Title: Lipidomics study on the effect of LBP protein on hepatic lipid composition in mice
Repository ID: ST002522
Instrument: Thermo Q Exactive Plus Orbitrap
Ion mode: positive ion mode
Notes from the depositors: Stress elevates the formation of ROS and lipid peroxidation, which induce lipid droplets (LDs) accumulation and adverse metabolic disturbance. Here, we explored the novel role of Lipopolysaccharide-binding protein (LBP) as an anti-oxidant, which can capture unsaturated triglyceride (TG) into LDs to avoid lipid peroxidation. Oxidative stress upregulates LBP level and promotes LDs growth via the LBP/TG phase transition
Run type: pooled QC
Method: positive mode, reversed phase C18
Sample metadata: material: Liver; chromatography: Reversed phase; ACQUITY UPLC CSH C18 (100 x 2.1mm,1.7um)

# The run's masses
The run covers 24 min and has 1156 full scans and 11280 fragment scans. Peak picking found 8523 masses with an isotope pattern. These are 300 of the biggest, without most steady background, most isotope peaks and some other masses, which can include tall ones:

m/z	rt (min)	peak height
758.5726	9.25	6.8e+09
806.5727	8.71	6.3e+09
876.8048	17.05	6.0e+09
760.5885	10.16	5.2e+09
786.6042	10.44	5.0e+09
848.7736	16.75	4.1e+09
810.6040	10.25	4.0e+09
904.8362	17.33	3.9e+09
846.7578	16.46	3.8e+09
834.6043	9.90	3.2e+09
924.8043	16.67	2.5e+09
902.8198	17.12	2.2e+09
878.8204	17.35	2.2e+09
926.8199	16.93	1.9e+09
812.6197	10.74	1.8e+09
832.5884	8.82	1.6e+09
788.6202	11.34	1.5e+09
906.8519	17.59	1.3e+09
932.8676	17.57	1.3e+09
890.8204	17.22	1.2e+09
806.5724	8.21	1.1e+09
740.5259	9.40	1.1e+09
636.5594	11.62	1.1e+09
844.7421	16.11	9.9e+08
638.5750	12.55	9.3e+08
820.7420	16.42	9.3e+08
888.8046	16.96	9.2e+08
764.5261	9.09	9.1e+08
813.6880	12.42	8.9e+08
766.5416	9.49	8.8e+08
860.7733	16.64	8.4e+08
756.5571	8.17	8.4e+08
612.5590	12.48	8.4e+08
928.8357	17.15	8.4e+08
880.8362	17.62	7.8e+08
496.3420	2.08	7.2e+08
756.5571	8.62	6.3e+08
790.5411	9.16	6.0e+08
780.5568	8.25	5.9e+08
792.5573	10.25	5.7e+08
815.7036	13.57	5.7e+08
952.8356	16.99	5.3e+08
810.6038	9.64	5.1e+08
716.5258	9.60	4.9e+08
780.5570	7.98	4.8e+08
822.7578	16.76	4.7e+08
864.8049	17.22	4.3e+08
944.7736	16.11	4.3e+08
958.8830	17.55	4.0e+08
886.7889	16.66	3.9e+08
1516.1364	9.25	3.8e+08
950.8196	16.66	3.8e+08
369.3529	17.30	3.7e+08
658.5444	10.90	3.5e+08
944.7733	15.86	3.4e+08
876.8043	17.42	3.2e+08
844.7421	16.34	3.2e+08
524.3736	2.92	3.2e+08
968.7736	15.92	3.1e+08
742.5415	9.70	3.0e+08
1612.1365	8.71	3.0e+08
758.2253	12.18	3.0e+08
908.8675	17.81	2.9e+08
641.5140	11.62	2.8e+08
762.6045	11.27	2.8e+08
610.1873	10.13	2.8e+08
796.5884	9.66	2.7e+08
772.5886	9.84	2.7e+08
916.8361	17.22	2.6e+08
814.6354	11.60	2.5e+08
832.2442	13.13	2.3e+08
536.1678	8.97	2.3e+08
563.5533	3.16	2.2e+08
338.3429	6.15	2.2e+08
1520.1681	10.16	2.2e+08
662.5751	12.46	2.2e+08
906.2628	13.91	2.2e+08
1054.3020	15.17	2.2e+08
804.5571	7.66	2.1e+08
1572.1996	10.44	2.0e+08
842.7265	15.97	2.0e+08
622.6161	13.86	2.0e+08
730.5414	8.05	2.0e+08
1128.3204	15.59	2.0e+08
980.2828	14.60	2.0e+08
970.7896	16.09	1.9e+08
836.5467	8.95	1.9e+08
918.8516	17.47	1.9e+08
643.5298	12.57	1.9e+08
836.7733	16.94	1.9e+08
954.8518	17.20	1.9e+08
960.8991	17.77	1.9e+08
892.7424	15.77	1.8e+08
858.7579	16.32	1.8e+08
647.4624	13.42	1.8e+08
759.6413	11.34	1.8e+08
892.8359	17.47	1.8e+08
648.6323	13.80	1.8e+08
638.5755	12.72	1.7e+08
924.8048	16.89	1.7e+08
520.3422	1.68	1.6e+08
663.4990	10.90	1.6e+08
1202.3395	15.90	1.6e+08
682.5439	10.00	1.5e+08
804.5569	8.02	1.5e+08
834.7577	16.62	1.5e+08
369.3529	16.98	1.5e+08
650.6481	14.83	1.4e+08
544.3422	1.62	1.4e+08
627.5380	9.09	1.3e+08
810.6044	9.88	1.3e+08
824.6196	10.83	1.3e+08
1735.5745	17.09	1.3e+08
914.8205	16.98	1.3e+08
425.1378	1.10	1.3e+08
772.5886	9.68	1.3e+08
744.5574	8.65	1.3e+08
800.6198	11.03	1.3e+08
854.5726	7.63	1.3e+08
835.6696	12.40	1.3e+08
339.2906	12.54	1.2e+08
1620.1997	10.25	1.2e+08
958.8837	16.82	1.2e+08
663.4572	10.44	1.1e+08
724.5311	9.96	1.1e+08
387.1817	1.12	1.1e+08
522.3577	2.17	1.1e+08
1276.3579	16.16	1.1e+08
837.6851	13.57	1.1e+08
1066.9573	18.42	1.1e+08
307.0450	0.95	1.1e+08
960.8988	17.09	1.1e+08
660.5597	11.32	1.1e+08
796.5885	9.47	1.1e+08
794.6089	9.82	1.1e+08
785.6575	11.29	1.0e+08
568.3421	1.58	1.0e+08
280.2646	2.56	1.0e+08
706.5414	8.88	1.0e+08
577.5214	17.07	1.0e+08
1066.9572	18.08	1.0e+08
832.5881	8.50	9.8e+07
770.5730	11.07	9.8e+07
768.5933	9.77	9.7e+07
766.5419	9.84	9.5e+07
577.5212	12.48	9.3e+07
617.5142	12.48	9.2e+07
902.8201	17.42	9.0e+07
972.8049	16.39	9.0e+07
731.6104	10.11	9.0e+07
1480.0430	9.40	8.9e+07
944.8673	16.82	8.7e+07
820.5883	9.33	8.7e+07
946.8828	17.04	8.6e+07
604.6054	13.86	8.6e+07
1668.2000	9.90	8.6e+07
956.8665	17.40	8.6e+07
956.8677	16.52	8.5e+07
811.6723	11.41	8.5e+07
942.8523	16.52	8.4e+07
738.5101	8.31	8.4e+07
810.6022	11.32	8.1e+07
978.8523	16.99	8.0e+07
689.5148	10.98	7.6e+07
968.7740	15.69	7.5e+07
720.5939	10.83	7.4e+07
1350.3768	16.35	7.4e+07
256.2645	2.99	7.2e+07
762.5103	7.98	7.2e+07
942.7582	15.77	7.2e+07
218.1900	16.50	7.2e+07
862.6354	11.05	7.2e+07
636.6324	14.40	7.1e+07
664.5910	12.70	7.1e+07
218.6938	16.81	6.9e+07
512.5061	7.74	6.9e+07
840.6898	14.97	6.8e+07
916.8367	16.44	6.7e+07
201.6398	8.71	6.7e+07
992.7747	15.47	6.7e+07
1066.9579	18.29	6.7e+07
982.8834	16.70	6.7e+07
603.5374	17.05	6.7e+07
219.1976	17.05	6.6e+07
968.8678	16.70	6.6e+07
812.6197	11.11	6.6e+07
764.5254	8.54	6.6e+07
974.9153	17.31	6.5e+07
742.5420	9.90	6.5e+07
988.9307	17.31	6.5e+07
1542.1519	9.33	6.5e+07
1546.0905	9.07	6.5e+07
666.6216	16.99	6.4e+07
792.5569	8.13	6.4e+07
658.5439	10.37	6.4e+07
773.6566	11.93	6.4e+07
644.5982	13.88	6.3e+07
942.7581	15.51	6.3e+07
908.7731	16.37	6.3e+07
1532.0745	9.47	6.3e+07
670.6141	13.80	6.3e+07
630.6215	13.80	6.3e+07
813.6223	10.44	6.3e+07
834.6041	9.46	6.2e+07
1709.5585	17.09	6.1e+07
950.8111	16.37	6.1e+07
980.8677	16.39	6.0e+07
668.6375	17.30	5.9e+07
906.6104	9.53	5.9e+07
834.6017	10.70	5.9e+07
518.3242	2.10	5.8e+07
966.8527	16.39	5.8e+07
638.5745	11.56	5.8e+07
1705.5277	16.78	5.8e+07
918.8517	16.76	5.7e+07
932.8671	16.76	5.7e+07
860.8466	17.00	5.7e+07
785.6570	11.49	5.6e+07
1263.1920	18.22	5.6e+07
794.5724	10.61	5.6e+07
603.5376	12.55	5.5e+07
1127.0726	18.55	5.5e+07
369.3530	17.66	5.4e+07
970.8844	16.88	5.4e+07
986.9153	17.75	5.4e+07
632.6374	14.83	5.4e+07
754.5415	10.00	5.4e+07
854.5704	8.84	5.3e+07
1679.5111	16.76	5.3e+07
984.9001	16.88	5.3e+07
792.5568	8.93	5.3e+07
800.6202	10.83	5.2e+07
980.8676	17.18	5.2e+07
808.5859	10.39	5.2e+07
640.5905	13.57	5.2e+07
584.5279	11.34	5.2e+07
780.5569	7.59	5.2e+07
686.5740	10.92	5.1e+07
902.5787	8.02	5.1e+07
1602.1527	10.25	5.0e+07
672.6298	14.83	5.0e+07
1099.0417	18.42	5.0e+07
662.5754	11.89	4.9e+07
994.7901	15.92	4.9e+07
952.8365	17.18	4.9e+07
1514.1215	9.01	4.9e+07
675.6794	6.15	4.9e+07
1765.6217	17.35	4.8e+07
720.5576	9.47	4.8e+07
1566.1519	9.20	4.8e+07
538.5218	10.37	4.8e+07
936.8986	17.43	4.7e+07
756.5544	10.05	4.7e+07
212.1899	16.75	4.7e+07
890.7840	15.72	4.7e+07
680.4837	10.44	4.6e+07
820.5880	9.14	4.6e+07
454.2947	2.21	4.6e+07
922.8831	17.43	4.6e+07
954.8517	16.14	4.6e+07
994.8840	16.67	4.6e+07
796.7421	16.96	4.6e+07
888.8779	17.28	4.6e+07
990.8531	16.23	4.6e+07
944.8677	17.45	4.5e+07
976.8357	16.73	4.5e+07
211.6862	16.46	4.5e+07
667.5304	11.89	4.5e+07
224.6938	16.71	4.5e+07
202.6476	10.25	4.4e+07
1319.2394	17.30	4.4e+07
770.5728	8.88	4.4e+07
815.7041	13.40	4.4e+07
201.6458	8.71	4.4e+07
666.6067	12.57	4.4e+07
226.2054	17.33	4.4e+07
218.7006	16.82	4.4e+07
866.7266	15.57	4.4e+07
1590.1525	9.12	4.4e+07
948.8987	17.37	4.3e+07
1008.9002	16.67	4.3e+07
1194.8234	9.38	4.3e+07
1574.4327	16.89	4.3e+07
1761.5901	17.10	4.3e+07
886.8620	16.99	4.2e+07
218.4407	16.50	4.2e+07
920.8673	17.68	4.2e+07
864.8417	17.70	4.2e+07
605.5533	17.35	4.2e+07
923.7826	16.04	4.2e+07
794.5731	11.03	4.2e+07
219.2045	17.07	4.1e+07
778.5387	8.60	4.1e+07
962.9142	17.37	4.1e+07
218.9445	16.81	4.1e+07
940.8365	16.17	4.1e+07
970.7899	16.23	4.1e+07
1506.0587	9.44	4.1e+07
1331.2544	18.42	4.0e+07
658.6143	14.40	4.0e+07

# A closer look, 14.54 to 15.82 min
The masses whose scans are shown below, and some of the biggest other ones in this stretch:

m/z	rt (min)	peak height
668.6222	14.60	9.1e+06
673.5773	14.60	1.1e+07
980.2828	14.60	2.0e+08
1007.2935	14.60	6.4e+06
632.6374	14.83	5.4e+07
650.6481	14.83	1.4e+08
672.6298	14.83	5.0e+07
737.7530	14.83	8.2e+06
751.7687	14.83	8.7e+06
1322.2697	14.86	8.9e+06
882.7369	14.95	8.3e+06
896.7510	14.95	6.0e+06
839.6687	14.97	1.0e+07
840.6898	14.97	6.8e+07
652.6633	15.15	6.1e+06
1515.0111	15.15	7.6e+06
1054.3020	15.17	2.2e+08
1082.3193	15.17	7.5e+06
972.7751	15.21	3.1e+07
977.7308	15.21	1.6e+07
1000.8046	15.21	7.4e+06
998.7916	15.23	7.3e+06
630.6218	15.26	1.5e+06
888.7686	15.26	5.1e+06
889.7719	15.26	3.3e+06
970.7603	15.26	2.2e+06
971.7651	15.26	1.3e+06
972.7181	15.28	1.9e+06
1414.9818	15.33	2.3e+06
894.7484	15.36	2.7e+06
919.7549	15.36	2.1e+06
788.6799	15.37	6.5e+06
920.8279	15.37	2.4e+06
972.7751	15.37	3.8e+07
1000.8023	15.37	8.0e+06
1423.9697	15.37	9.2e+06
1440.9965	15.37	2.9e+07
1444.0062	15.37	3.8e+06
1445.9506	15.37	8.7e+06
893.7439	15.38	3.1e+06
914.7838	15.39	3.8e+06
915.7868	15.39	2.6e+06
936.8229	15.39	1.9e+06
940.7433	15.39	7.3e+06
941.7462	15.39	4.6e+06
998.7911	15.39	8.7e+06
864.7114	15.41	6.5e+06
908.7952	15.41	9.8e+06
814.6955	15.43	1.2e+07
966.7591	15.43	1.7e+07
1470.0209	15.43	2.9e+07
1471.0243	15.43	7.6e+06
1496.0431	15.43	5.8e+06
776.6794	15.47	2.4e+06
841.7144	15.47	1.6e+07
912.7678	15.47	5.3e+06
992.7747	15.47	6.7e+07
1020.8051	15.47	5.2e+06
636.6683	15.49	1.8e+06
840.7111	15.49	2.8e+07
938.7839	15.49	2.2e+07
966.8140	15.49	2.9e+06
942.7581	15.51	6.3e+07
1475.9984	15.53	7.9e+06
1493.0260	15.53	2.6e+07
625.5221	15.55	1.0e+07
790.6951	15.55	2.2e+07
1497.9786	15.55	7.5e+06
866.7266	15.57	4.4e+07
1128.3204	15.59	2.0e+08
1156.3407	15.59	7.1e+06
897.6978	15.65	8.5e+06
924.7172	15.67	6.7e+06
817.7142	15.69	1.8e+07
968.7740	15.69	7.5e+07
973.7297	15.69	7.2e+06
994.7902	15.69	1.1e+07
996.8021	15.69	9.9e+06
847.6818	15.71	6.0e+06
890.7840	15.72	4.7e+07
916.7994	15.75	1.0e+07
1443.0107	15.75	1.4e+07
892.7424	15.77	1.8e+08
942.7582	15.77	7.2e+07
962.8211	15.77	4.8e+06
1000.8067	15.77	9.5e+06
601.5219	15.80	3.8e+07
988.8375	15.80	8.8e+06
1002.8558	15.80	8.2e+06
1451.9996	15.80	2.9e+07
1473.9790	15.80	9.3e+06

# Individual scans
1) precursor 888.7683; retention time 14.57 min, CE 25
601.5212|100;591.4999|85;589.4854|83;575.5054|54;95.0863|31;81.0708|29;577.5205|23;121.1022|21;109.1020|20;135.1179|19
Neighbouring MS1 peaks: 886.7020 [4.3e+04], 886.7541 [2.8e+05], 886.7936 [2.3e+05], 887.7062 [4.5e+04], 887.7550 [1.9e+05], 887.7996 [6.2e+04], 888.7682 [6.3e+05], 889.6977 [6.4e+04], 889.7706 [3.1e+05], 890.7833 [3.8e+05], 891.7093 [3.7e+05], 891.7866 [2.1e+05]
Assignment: Ion formula C55H102NO7+; adduct and structure open.

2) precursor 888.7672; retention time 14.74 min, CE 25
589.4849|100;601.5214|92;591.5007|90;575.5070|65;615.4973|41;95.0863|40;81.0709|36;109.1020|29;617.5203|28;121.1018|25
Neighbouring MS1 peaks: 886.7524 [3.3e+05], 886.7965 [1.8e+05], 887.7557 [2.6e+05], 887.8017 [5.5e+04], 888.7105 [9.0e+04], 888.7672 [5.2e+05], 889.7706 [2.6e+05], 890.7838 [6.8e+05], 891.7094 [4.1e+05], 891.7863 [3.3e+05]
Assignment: Ion formula C55H102NO7+; adduct and structure open. Estimated probability 0.96. Class: Glycerolipids.
Assigned peaks:
81.0709 = C6H9+
95.0863 = C7H11+
109.1020 = C8H13+
575.5070 = C37H67O4+
591.5007 = C37H67O5+
617.5203 = C39H69O5+

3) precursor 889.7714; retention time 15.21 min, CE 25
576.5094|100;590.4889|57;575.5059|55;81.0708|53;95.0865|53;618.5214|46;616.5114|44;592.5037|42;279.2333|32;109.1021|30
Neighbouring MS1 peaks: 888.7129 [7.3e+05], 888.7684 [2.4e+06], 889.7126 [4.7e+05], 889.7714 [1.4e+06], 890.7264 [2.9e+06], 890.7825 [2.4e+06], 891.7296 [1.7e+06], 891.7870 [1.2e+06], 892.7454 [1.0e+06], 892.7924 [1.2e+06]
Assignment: Ion formula C55H102NO7+; adduct and structure open. Estimated probability 0.92. Class: Glycerolipids. The selected precursor is its M+1 isotope peak.

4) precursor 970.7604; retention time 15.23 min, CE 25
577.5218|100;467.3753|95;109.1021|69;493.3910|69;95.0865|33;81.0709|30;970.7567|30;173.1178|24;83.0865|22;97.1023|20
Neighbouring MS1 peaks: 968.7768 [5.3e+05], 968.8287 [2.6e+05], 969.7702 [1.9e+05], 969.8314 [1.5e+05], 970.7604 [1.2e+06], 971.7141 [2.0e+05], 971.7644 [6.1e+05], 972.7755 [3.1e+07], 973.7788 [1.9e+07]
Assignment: Low-mass fragments fit 109.1021 C8H13+, 97.1023 C7H13+, 95.0865 C7H11+, 83.0865 C6H11+, 81.0709 C6H9+.

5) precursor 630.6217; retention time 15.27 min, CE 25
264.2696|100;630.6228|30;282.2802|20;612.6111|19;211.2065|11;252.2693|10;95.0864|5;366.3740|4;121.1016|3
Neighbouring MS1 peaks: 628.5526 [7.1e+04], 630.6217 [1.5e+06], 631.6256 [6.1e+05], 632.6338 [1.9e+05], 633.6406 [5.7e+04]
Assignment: [M+H-H2O]+ of Cer 18:1;O2/24:1, C42H81NO3 (rule-based lipid annotation).
Assigned peaks:
95.0864 = C7H11+
211.2065 = C14H27O+
612.6111 = C42H78NO+ loss of H2O
630.6228 = C42H80NO2+ (precursor)

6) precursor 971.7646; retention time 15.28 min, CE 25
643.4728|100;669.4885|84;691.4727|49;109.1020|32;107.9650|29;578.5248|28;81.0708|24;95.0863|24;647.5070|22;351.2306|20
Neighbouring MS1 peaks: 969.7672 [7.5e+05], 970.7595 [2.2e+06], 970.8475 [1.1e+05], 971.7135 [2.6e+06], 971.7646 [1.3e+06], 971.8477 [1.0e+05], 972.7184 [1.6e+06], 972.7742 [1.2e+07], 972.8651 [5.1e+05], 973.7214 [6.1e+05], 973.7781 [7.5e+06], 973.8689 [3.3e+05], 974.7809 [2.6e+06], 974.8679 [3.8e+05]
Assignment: Low-mass fragments fit 109.1020 C8H13+, 95.0863 C7H11+, 81.0708 C6H9+. The spectrum may be mixed.

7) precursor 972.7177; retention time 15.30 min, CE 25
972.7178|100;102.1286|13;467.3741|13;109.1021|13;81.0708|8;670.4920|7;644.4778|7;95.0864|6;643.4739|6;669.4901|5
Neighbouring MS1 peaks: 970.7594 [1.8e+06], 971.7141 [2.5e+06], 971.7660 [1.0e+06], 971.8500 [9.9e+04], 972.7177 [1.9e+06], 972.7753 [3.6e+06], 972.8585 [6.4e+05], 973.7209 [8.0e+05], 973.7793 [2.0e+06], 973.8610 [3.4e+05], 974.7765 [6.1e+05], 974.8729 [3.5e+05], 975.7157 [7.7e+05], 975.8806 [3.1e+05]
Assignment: Ion formula C63H96NaO6+; adduct and structure open. Estimated probability 0.92. Class: Glycerolipids. The selected precursor is its M+1 isotope peak. The spectrum may be mixed.

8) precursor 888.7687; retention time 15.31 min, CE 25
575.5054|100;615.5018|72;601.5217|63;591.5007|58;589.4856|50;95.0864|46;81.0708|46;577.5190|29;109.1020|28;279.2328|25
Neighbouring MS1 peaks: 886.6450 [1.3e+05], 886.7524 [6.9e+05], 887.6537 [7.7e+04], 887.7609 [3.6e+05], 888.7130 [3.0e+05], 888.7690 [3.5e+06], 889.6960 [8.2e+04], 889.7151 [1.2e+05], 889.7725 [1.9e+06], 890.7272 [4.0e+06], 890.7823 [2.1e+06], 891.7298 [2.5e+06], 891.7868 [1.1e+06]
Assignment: Ion formula C55H102NO7+; adduct and structure open. Estimated probability 0.98. Class: Glycerolipids.
Assigned peaks:
81.0708 = C6H9+
95.0864 = C7H11+
109.1020 = C8H13+
589.4856 = C37H65O5+
601.5217 = C39H69O4+
615.5018 = C39H67O5+

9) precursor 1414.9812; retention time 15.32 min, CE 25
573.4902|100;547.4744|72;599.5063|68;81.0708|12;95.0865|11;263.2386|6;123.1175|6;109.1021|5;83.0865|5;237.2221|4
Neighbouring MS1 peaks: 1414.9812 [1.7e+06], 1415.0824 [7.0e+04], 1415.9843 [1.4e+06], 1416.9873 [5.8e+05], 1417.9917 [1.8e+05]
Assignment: Tentative composition C77H142NO17P2+. Some main peaks are unassigned, so the spectrum may be mixed.

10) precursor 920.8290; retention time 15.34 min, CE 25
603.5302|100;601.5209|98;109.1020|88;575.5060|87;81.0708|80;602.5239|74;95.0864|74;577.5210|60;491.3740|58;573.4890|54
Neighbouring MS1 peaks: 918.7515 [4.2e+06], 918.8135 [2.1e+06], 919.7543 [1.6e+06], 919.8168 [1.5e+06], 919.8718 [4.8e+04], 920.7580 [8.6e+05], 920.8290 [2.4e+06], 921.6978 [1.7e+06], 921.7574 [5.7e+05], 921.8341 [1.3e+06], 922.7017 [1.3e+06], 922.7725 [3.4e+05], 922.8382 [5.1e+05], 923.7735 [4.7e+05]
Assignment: Low-mass fragments fit 109.1020 C8H13+, 95.0864 C7H11+, 81.0708 C6H9+.

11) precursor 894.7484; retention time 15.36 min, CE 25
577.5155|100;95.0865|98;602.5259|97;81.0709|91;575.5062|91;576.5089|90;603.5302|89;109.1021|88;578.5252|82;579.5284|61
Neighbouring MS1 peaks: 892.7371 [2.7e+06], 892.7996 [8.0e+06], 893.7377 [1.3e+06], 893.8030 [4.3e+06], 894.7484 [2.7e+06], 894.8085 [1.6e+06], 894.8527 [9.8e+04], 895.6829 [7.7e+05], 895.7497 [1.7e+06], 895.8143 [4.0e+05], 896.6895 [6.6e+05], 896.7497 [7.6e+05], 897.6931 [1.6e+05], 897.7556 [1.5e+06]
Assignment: Tentative composition C57H98NO6+. The selected precursor is its M+2 isotope peak. Estimated probability 0.90.

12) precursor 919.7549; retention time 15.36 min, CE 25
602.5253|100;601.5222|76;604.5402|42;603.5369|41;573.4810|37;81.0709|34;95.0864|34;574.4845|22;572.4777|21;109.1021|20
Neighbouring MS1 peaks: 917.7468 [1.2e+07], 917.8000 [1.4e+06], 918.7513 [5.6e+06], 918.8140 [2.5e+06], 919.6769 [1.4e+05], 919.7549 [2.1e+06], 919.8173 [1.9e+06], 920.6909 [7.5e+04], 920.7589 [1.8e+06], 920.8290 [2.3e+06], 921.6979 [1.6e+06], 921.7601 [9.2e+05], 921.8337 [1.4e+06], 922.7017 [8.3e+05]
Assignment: Low-mass fragments fit 109.1021 C8H13+, 95.0864 C7H11+, 81.0709 C6H9+.

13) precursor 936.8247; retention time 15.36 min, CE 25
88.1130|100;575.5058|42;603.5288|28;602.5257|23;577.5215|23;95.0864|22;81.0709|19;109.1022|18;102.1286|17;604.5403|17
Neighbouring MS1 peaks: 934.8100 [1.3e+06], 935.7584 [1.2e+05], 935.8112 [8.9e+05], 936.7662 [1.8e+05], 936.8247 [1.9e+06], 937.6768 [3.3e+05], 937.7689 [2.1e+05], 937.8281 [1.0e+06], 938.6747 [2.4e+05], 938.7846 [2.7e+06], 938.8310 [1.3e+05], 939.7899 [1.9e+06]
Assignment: Low-mass fragments fit 109.1022 C8H13+, 102.1286 C6H16N+, 95.0864 C7H11+, 88.1130 C5H14N+, 81.0709 C6H9+.

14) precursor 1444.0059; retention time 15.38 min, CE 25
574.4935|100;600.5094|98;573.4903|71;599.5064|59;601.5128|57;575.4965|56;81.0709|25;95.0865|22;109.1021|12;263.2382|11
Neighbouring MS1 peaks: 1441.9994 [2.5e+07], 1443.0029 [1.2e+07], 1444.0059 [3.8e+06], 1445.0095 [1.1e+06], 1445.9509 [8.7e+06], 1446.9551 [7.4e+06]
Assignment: Low-mass fragments fit 109.1021 C8H13+, 95.0865 C7H11+, 81.0709 C6H9+.

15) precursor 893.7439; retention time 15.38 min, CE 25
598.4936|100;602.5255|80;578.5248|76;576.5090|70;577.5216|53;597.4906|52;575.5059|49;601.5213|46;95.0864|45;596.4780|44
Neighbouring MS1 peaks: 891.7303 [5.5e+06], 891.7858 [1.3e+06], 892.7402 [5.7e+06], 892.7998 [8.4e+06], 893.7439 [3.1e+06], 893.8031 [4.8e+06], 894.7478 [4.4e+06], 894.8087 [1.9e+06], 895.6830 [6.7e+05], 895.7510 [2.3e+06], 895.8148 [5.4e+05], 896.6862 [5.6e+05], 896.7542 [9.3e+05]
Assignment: Ion formula C57H98NO6+; adduct and structure open. The selected precursor is its M+1 isotope peak. The spectrum may be mixed.

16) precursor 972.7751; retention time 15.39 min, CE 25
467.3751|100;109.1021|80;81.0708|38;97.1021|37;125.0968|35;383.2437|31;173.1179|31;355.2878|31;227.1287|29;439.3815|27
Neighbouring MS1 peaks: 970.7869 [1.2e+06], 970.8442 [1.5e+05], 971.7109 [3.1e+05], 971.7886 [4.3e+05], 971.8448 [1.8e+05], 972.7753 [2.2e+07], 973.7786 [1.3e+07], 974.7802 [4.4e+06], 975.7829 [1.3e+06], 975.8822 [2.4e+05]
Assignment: Low-mass fragments fit 125.0968 C8H13O+, 109.1021 C8H13+, 97.1021 C7H13+, 81.0708 C6H9+.

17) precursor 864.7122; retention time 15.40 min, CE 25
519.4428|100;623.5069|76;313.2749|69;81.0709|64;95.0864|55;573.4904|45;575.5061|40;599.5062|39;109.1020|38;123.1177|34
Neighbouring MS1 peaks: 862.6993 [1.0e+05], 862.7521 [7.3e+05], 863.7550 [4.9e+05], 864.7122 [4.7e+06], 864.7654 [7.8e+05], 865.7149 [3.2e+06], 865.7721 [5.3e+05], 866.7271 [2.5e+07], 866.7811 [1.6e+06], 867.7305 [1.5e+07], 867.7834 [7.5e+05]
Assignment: [M+NH4]+ of TG 52:8, C55H90O6 (rule-based lipid annotation).
Assigned peaks:
81.0709 = C6H9+
95.0864 = C7H11+
109.1020 = C8H13+
123.1177 = C9H15+
573.4904 = C37H65O4+
575.5061 = C37H67O4+
599.5062 = C39H67O4+
623.5069 = C41H67O4+

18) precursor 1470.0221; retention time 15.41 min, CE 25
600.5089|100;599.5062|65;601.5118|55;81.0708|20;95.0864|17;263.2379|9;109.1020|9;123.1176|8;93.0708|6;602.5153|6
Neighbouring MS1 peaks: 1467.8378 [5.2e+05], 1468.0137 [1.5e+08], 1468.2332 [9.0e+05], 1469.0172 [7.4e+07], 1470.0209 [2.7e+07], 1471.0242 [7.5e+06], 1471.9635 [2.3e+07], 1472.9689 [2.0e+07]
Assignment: Low-mass fragments fit 123.1176 C9H15+, 109.1020 C8H13+, 95.0864 C7H11+, 93.0708 C7H9+, 81.0708 C6H9+.

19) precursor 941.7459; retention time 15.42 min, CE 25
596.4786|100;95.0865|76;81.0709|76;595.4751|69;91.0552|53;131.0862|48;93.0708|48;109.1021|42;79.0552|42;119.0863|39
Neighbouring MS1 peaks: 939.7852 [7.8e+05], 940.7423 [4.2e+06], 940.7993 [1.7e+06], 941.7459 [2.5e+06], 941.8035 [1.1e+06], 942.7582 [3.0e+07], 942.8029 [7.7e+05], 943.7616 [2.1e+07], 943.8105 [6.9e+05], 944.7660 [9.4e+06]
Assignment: Ion formula C61H98NO6+; adduct and structure open. The selected precursor is its M+1 isotope peak. Estimated probability 0.98.

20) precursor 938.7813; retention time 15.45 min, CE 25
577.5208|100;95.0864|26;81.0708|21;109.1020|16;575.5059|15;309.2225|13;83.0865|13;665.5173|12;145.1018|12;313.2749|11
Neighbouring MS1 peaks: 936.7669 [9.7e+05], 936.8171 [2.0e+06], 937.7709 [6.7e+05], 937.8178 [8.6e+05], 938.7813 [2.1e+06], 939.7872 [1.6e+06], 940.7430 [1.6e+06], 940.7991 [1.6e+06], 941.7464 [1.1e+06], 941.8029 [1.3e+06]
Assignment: Tentative composition C57H105NNaO7+. Another ion of the same compound would help confirm this. Estimated probability 0.64.
Assigned peaks:
81.0708 = C6H9+
83.0865 = C6H11+
95.0864 = C7H11+
109.1020 = C8H13+
145.1018 = C11H13+
309.2225 = C20H30NaO+
577.5208 = C35H70NaO4+
665.5173 = C41H70NaO5+

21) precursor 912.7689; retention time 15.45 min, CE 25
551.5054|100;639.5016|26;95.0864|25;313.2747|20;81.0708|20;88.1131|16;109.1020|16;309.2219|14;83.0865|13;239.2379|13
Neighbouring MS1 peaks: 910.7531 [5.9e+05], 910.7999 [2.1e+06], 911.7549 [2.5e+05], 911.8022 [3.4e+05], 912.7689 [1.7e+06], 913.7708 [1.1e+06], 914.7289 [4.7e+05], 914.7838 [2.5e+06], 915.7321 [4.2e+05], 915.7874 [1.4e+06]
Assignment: Tentative composition C55H103NNaO7+. Another ion of the same compound would help confirm this. Estimated probability 0.69.
Assigned peaks:
81.0708 = C6H9+
83.0865 = C6H11+
88.1131 = C5H14N+
95.0864 = C7H11+
109.1020 = C8H13+
309.2219 = C20H30NaO+
551.5054 = C33H68NaO4+
639.5016 = C39H68NaO5+

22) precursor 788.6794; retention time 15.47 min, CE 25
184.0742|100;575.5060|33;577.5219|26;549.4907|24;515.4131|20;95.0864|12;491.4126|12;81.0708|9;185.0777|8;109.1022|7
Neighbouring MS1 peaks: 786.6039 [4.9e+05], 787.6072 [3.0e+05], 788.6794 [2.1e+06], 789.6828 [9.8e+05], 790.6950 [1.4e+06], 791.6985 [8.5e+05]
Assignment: Lipid: TG 46:4 (C49H86O6, [M+NH4]+).
Assigned peaks:
81.0708 = C6H9+
95.0864 = C7H11+
109.1022 = C8H13+
491.4126 = C31H55O4+
515.4131 = C33H55O4+
549.4907 = C35H65O4+
575.5060 = C37H67O4+
577.5219 = C37H69O4+

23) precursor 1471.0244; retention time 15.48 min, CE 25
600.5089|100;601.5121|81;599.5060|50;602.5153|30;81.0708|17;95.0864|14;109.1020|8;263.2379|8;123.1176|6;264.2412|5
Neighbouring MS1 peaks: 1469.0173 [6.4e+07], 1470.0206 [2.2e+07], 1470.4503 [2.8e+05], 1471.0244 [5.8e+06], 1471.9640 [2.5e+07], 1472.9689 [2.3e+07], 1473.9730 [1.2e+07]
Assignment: Low-mass fragments fit 123.1176 C9H15+, 109.1020 C8H13+, 95.0864 C7H11+, 81.0708 C6H9+.

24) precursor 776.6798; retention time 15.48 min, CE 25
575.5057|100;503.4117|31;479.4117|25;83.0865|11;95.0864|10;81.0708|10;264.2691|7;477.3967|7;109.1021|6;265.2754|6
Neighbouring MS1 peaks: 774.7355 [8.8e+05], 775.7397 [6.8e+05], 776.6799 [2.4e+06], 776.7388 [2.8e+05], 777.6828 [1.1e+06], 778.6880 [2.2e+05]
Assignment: triacylglycerol; TG 45:3; C48H86O6; [M+NH4]+.
Assigned peaks:
81.0708 = C6H9+
83.0865 = C6H11+
95.0864 = C7H11+
109.1021 = C8H13+
477.3967 = C30H53O4+
479.4117 = C30H55O4+
503.4117 = C32H55O4+

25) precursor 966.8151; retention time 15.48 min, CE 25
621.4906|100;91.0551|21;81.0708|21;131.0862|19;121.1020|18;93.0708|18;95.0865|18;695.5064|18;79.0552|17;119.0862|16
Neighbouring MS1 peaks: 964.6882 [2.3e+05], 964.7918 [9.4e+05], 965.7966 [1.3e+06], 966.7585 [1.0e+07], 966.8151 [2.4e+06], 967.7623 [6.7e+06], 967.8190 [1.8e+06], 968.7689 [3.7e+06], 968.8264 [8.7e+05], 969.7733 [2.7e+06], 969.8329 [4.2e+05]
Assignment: Low-mass fragments fit 131.0862 C10H11+, 119.0862 C9H11+, 95.0865 C7H11+, 93.0708 C7H9+, 91.0551 C7H7+, 81.0708 C6H9+, 79.0552 C6H7+. The spectrum may be mixed.

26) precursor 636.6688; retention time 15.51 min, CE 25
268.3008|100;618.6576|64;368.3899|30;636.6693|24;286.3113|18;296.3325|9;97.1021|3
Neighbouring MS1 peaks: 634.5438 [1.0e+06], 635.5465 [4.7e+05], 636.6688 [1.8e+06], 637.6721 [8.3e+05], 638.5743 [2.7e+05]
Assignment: Ion formula C42H86NO2+; adduct and structure open.

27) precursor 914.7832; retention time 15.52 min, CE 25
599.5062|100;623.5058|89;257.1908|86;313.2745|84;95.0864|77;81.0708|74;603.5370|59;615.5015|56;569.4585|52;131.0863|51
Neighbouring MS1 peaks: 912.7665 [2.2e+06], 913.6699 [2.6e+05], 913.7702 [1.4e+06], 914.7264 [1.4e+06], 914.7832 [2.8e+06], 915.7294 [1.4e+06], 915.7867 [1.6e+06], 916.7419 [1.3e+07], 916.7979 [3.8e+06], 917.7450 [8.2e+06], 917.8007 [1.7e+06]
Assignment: Ion formula C57H104NO7+; adduct and structure open. Estimated probability 0.93. Class: Glycerolipids. A better scan would help confirm this.
Assigned peaks:
81.0708 = C6H9+
95.0864 = C7H11+
131.0863 = C10H11+
599.5062 = C39H67O4+
615.5015 = C39H67O5+

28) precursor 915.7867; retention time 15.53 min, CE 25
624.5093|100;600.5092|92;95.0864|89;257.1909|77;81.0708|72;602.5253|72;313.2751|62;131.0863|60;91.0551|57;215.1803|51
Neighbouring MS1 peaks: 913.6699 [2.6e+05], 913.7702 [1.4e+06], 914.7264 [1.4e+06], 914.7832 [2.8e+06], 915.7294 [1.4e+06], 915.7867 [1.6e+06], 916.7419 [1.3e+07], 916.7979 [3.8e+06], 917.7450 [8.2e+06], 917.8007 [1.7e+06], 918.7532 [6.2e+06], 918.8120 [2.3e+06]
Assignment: Ion formula C57H104NO7+; adduct and structure open. Estimated probability 0.93. Class: Glycerolipids. The selected precursor is its M+1 isotope peak.

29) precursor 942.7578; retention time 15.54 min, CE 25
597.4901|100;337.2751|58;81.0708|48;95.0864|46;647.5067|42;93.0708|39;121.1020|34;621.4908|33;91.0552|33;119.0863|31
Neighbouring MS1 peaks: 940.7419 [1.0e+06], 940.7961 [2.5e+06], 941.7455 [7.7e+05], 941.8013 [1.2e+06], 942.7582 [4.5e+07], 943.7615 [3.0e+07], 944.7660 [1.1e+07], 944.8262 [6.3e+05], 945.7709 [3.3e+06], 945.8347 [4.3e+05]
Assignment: Lipid: TG 58:11 (C61H96O6, [M+NH4]+).
Assigned peaks:
81.0708 = C6H9+
91.0552 = C7H7+
93.0708 = C7H9+
95.0864 = C7H11+
119.0863 = C9H11+
621.4908 = C41H65O4+
647.5067 = C43H67O4+

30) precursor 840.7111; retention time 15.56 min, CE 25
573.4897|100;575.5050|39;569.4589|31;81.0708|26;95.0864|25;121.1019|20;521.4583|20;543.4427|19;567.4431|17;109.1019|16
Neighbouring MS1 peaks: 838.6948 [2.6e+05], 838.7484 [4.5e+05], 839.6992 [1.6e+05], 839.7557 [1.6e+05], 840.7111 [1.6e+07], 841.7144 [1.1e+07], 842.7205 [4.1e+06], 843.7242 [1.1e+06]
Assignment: triacylglycerol; TG 50:6; C53H90O6; [M+NH4]+.
Assigned peaks:
81.0708 = C6H9+
95.0864 = C7H11+
109.1019 = C8H13+
567.4431 = C37H59O4+
569.4589 = C37H61O4+

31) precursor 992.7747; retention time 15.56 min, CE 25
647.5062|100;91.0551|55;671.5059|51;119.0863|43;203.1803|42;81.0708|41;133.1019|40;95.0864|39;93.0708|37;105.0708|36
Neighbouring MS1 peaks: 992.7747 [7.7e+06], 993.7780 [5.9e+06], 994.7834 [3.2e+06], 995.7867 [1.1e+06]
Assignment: Lipid: TG 62:14 (C65H98O6, [M+NH4]+).
Assigned peaks:
81.0708 = C6H9+
91.0551 = C7H7+
93.0708 = C7H9+
95.0864 = C7H11+
105.0708 = C8H9+
119.0863 = C9H11+
133.1019 = C10H13+
203.1803 = C15H23+
647.5062 = C43H67O4+

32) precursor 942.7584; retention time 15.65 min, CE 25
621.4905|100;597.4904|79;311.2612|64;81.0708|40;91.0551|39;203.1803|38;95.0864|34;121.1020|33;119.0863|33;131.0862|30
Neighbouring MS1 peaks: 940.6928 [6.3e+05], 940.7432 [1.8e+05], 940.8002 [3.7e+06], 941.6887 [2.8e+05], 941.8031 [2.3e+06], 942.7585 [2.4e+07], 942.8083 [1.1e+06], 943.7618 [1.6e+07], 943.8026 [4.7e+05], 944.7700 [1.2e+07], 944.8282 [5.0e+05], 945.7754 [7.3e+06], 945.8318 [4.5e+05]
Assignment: triacylglycerol; TG 58:11; C61H96O6; [M+NH4]+.
Assigned peaks:
81.0708 = C6H9+
91.0551 = C7H7+
95.0864 = C7H11+
119.0863 = C9H11+
131.0862 = C10H11+
203.1803 = C15H23+
311.2612 = C19H35O3+
597.4904 = C39H65O4+
621.4905 = C41H65O4+

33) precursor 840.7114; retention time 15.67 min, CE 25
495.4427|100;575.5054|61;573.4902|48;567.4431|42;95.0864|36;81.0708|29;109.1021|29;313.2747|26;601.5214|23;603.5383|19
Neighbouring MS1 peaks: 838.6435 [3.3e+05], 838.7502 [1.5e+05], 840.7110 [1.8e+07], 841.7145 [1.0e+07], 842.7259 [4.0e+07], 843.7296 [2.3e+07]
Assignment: Lipid: TG 50:6 (C53H90O6, [M+NH4]+).
Assigned peaks:
81.0708 = C6H9+
95.0864 = C7H11+
109.1021 = C8H13+
573.4902 = C37H65O4+
603.5383 = C39H71O4+

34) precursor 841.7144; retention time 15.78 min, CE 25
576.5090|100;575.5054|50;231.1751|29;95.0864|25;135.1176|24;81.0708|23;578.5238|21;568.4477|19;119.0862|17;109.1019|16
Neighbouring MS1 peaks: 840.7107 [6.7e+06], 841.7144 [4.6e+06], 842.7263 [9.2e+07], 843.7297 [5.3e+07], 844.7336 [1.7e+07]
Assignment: Ion formula C53H94NO6+; adduct and structure open. The selected precursor is its M+1 isotope peak.

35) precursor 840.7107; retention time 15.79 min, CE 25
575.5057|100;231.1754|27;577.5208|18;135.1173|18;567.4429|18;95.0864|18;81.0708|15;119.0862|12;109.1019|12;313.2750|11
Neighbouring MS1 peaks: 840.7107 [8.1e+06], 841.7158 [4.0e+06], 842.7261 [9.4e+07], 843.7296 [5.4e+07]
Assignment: Lipid: TG 50:6 (C53H90O6, [M+NH4]+).
Assigned peaks:
81.0708 = C6H9+
95.0864 = C7H11+
109.1019 = C8H13+
119.0862 = C9H11+
135.1173 = C10H15+
231.1754 = C16H23O+
313.2750 = C19H37O3+

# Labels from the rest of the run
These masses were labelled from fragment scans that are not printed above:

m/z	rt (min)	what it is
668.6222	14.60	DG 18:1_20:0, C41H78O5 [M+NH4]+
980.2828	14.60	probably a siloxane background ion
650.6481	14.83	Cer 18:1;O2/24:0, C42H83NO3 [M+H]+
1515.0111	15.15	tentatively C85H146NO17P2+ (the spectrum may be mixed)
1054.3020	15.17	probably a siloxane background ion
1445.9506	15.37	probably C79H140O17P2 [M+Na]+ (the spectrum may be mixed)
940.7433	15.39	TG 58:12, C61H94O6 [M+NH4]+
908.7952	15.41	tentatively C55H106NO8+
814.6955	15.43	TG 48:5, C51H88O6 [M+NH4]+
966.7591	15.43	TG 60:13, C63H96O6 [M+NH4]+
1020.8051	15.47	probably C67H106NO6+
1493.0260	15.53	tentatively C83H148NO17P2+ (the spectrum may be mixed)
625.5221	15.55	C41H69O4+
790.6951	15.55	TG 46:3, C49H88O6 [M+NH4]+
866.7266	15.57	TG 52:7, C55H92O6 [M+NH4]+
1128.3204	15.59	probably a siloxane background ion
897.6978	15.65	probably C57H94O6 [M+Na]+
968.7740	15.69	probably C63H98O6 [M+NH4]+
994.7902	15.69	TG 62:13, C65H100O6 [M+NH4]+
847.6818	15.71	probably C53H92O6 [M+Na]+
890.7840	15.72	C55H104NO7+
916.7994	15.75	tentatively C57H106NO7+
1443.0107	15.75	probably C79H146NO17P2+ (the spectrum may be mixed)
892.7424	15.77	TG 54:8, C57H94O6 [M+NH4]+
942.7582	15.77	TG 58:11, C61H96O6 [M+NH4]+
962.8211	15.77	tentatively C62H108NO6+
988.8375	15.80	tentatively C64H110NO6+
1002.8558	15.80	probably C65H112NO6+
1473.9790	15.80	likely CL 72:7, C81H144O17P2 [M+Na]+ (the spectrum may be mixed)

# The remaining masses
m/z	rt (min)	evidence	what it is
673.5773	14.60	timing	probably [M+Na]+ of the molecule that gives 668.6222 (DG 18:1_20:0)
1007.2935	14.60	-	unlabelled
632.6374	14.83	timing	probably [M+H-H2O]+ of the molecule that gives 650.6481 (Cer 18:1;O2/24:0)
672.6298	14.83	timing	probably [M+Na]+ of the molecule that gives 650.6481 (Cer 18:1;O2/24:0)
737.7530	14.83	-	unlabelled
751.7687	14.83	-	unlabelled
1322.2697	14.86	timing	probably [2M+Na]+ of the molecule that gives 650.6481 (Cer 18:1;O2/24:0)
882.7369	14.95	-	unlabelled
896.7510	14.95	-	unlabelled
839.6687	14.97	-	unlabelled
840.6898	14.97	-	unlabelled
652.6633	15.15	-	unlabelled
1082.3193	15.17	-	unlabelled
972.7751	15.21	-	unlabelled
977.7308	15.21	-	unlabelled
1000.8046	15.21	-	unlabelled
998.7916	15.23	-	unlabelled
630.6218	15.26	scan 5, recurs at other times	Cer 18:1;O2/24:1, C42H81NO3 [M+H-H2O]+ (perhaps background, or a peak's tail)
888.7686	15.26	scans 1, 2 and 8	probably C55H102NO7+
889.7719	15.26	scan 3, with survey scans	probably an isotope peak of 888.7686
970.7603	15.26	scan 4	unlabelled
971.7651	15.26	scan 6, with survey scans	probably an isotope peak of 970.7603
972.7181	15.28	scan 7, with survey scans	probably an isotope peak of 971.7140
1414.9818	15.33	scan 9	tentatively C77H142NO17P2+ (the spectrum may be mixed)
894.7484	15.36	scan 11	perhaps an isotope peak of C57H98NO6+
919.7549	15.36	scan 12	unlabelled
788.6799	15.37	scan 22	TG 46:4, C49H86O6 [M+NH4]+
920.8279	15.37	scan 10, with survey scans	probably an isotope peak of 918.8143
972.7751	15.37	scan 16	unlabelled
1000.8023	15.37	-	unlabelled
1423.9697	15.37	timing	probably [M+H]+ of the molecule that gives 1445.9506 (C79H140O17P2)
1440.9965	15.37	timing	probably [M+NH4]+ of the molecule that gives 1445.9506 (C79H140O17P2)
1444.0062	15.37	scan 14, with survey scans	probably an isotope peak of 1440.9965
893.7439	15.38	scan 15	perhaps an isotope peak of C57H98NO6+
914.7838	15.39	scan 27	probably C57H104NO7+
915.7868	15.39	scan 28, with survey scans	probably an isotope peak of 914.7838
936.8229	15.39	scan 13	unlabelled
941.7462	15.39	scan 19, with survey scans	probably an isotope peak of 940.7433
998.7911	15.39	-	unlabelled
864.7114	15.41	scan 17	TG 52:8, C55H90O6 [M+NH4]+
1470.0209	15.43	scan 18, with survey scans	probably an isotope peak of 1467.0107
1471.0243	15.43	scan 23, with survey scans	probably an isotope peak of 1467.0107
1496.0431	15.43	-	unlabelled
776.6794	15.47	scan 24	TG 45:3, C48H86O6 [M+NH4]+
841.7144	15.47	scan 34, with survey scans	probably an isotope peak of 840.7111
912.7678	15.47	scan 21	tentatively C55H103NNaO7+
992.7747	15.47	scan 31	TG 62:14, C65H98O6 [M+NH4]+
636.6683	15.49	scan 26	probably C42H86NO2+
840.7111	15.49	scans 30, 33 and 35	TG 50:6, C53H90O6 [M+NH4]+
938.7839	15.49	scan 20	tentatively C57H105NNaO7+
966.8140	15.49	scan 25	unlabelled
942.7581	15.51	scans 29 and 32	TG 58:11, C61H96O6 [M+NH4]+
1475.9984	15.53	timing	probably [M+H]+ of the molecule that gives 1493.0260 (tentatively C83H144O17P2)
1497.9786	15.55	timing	probably [M+Na]+ of the molecule that gives 1493.0260 (tentatively C83H144O17P2)
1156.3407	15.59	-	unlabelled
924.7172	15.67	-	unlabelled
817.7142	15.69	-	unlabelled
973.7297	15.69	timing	probably [M+Na]+ of the molecule that gives 968.7740 (C63H98O6)
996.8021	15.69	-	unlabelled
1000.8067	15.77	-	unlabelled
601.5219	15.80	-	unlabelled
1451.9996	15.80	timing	probably [M+H]+ of the molecule that gives 1473.9790 (likely CL 72:7)

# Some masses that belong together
- At 14.60 min, 2 masses probably come from one molecule, DG 18:1_20:0 (C41H78O5): 668.6222 [M+NH4]+ and 673.5773 [M+Na]+.
- At 14.83 min, 4 masses probably come from one molecule, Cer 18:1;O2/24:0 (C42H83NO3): 650.6481 [M+H]+, 672.6298 [M+Na]+, 632.6374 [M+H-H2O]+ and 1322.2697 [2M+Na]+.
- At 15.37 min, 3 masses probably come from one molecule, C79H140O17P2: 1445.9506 [M+Na]+, 1423.9697 [M+H]+ and 1440.9965 [M+NH4]+.
- At 15.53 min, 3 masses probably come from one molecule, C83H144O17P2: 1493.0260 [M+NH4]+, 1475.9984 [M+H]+ and 1497.9786 [M+Na]+.
- At 15.69 min, 2 masses probably come from one molecule, C63H98O6: 968.7740 [M+NH4]+ and 973.7297 [M+Na]+.
- At 15.80 min, 2 masses probably come from one molecule, likely CL 72:7 (C81H144O17P2): 1473.9790 [M+Na]+ and 1451.9996 [M+H]+.